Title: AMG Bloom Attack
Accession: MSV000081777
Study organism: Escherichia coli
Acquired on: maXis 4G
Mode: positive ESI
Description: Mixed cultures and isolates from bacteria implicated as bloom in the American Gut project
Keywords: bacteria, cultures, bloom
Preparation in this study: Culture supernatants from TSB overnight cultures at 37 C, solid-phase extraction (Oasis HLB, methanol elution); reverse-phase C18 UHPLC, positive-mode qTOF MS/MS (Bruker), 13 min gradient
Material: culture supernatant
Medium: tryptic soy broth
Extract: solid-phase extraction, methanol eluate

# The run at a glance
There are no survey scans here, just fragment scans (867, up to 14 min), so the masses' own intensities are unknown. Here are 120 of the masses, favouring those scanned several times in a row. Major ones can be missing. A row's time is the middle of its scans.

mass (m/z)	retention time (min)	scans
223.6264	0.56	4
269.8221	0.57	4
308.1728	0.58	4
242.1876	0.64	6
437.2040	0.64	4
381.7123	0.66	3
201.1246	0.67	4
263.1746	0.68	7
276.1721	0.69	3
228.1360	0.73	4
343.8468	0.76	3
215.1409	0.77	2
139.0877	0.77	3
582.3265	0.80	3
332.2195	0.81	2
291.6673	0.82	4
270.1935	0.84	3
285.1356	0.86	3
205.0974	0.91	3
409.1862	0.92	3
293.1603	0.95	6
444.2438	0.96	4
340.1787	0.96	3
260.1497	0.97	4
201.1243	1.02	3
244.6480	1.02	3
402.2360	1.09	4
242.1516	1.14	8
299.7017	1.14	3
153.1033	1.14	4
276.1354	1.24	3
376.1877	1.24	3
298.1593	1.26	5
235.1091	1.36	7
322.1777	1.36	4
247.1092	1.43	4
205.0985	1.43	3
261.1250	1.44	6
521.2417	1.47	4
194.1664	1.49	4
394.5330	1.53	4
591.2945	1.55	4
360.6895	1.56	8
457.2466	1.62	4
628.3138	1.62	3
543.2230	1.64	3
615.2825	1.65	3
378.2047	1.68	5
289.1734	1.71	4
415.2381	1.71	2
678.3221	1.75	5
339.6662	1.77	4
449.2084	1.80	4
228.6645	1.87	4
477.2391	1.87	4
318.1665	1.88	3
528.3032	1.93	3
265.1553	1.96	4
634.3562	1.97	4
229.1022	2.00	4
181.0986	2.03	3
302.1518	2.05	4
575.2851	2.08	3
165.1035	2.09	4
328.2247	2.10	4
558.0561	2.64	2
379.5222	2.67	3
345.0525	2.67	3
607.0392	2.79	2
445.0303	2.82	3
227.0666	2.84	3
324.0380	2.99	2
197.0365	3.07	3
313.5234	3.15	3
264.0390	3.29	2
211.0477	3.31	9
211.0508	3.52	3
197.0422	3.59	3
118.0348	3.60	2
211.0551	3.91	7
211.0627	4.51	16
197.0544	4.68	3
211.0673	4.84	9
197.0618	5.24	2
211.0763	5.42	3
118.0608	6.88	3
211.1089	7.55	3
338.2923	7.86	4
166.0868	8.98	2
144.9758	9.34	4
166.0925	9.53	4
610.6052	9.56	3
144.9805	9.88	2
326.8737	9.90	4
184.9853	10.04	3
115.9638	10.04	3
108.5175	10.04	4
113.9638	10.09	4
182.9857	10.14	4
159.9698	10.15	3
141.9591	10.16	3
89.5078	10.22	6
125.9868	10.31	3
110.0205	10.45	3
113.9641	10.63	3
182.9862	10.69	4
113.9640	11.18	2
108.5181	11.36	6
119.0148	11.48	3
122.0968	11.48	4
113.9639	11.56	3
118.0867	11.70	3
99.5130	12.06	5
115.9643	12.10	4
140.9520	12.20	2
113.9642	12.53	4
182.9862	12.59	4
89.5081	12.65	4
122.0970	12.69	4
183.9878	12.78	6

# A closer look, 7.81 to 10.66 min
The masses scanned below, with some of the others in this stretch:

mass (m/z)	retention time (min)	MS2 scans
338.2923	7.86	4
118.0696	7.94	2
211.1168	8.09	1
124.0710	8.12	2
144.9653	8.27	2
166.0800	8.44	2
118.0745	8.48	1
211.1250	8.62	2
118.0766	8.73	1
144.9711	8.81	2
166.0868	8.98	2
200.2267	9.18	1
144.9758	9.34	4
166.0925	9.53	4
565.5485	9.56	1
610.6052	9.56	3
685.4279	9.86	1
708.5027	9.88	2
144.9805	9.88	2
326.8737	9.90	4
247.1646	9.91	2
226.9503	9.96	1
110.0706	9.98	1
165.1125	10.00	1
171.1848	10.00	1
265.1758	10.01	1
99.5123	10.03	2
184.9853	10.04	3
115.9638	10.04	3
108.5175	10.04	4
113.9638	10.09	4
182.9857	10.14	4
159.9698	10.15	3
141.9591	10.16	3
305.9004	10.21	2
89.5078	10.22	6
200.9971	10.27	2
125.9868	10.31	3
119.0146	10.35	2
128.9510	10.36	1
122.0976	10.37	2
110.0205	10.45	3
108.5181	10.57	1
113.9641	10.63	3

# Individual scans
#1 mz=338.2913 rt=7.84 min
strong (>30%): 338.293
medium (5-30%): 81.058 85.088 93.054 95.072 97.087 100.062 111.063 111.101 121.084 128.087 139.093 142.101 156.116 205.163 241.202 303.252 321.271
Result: Precursor loses H2O + NH3 to 303.252. Fragments with one fitting formula: 121.084 C5H13O3+, 93.054 C3H9O3+.

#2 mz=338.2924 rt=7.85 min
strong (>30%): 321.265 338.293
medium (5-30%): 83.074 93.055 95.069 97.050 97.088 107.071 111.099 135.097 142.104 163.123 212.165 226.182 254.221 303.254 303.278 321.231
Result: Precursor loses NH3 to 321.265, H2O + NH3 to 303.254.

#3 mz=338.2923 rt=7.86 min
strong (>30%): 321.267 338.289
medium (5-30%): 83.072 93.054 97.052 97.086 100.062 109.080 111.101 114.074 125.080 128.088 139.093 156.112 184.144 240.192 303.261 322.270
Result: Precursor loses NH3 to 321.267. Fragments with one fitting formula: 93.054 C3H9O3+.

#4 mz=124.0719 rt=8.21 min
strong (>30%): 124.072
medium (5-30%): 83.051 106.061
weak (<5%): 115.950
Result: Tentative composition C2H10N3O3+. This scan alone may not settle the call.

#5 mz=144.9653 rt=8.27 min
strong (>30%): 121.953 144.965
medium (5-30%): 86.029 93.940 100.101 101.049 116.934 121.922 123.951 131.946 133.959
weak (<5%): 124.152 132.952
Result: Likely inorganic or metal-containing ion. Estimated probability 0.80.

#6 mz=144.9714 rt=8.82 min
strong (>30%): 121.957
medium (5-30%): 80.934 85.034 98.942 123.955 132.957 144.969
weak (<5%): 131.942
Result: Likely inorganic or metal-containing ion. Estimated probability 0.80.

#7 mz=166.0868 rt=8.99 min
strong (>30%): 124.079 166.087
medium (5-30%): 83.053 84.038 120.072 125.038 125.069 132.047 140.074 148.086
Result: Tentative composition C9H12NO2+. This scan alone may not settle the call. Some main peaks are unassigned, so the spectrum may be mixed.

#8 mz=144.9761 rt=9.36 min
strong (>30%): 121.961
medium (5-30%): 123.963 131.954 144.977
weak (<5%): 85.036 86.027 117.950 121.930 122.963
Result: Likely inorganic or metal-containing ion. Estimated probability 0.80.

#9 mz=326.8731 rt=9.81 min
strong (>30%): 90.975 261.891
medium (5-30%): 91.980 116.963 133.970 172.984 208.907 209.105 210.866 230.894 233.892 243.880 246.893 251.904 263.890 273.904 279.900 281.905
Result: Likely salt cluster ion: C2H6O6Cl2Na4K+. This scan alone may not settle the call. Estimated probability 0.89.

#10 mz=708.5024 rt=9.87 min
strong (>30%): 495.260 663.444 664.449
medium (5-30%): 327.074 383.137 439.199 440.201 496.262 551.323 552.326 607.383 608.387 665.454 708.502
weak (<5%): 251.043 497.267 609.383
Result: Precursor loses C2H7N to 663.444. Ranked ion formulas (unconfirmed): C40H70NO9+ 0.15.

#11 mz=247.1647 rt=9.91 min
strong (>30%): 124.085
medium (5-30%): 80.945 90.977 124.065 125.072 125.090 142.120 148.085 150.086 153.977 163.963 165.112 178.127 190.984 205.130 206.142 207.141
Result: Tentative composition C12H19N6+. This scan alone may not settle the call. Estimated probability 0.88.
Fragment ions:
  165.112: C8H13N4+ (C4H6N2 lost)
  124.085: C6H10N3+

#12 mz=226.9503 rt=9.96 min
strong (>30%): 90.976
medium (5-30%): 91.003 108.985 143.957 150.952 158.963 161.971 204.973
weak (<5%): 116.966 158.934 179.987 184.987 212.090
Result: Likely salt cluster ion. This scan alone may not settle the call. Estimated probability 0.95.

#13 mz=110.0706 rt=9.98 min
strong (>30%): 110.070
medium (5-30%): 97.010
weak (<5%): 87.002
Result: Composition C5H8N3+; not identified further. This scan alone may not settle the call.

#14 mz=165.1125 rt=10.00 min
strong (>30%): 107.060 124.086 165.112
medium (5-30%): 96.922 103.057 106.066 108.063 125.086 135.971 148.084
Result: Composition C8H13N4+; not identified further. This scan alone may not settle the call. Estimated probability 0.97.
Fragment ions:
  165.112: C8H13N4+ precursor
  124.086: C6H10N3+ (C2H3N lost)
  107.060: C6H7N2+ (C2H6N2 lost)
  106.066: C7H8N+ (CH5N3 lost)

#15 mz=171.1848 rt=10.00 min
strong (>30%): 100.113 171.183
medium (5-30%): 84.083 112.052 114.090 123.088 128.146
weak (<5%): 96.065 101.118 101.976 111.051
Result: Likely formula C10H22N2 ([M+H]+, ion C10H23N2+). This scan alone may not settle the call. Estimated probability 0.86.
Fragment ions:
  171.183: C10H23N2+ precursor
  100.113: C6H14N+ (C4H9N lost)

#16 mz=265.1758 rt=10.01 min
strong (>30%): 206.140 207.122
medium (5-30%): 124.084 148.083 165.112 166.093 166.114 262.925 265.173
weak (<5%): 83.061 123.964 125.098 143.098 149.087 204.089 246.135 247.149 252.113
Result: Ranked ion formulas (unconfirmed): C11H25N2O5+ 0.21.

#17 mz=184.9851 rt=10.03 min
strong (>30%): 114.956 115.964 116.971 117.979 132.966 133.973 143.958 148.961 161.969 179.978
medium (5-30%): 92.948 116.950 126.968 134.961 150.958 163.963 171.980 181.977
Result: Likely inorganic or metal-containing ion. Estimated probability 0.80.

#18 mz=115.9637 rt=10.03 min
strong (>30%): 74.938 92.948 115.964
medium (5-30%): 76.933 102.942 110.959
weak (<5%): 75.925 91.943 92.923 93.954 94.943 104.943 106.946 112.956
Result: Likely inorganic or metal-containing ion. Estimated probability 0.80.

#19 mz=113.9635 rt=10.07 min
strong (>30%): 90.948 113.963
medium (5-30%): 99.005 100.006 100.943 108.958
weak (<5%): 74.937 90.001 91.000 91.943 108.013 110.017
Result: Likely inorganic or metal-containing ion. Estimated probability 0.80.

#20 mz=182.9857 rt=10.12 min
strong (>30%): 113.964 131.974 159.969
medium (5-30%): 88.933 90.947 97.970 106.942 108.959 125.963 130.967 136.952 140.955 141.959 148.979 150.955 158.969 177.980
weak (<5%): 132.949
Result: Likely inorganic or metal-containing ion. Estimated probability 0.80.

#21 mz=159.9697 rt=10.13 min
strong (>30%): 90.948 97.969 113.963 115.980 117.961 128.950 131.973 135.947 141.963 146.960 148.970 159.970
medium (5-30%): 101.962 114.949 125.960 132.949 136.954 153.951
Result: Likely inorganic or metal-containing ion. This scan alone may not settle the call. Estimated probability 0.78.

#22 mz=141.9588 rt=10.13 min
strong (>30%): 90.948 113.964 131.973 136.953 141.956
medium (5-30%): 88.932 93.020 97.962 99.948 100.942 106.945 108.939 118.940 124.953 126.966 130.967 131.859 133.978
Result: Likely inorganic or metal-containing ion. This scan alone may not settle the call. Estimated probability 0.78.

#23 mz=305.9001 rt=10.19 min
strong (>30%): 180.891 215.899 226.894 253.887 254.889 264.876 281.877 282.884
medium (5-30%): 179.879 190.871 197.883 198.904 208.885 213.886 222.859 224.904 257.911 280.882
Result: Likely inorganic or metal-containing ion. Estimated probability 0.80.

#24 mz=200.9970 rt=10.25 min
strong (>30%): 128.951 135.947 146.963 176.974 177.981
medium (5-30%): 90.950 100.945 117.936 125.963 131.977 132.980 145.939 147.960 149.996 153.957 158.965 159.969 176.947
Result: Likely inorganic or metal-containing ion. Estimated probability 0.80.

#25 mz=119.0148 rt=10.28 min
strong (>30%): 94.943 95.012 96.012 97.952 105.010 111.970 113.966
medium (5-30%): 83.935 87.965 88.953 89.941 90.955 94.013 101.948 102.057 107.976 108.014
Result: Likely inorganic or metal-containing ion. This scan alone may not settle the call. Estimated probability 0.78.

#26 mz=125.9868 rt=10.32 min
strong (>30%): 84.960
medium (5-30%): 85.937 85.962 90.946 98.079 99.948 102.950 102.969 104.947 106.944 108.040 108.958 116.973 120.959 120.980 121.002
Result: Likely inorganic or metal-containing ion. This scan alone may not settle the call. Estimated probability 0.78.

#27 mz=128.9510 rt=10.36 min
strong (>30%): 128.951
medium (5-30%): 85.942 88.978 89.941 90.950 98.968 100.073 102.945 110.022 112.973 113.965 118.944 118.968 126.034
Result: Tentative composition C2H3Cl2O2+. This scan alone may not settle the call.

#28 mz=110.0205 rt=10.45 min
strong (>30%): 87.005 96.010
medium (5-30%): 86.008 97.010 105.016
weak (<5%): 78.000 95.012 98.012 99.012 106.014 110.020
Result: Likely inorganic or metal-containing ion. This scan alone may not settle the call. Estimated probability 0.90.

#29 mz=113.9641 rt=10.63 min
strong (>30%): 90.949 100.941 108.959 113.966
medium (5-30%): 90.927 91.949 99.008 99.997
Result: Likely inorganic or metal-containing ion. Estimated probability 0.80.

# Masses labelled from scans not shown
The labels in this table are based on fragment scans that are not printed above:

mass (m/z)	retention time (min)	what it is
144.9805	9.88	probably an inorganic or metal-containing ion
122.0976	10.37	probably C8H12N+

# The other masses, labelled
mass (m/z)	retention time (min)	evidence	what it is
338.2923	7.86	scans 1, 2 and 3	unknown
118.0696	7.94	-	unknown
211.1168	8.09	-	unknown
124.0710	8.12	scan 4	tentatively C2H10N3O3+
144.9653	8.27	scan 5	probably an inorganic or metal-containing ion
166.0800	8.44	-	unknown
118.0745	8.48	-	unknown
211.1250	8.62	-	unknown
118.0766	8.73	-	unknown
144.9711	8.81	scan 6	probably an inorganic or metal-containing ion
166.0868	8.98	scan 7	tentatively C9H12NO2+ (the spectrum may be mixed)
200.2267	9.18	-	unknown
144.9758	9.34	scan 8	probably an inorganic or metal-containing ion
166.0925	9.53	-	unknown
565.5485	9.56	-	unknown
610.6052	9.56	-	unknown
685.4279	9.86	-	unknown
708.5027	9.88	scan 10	unknown
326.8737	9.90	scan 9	probably a salt cluster ion
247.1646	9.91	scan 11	tentatively C12H19N6+
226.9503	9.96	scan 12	probably a salt cluster ion
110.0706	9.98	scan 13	probably C5H8N3+
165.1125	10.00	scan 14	probably C8H13N4+
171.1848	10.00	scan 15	probably C10H22N2 [M+H]+
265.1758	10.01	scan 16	unknown
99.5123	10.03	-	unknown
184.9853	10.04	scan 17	probably an inorganic or metal-containing ion
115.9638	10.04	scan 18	probably an inorganic or metal-containing ion
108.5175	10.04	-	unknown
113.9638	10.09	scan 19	probably an inorganic or metal-containing ion
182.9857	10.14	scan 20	probably an inorganic or metal-containing ion
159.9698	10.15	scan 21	probably an inorganic or metal-containing ion
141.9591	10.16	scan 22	probably an inorganic or metal-containing ion
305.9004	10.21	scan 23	probably an inorganic or metal-containing ion
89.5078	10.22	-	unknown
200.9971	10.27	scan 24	probably an inorganic or metal-containing ion
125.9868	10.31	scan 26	probably an inorganic or metal-containing ion
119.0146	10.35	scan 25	probably an inorganic or metal-containing ion
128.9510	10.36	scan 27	tentatively C2H3Cl2O2+
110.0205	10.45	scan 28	probably an inorganic or metal-containing ion
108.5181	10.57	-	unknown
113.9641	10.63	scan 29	probably an inorganic or metal-containing ion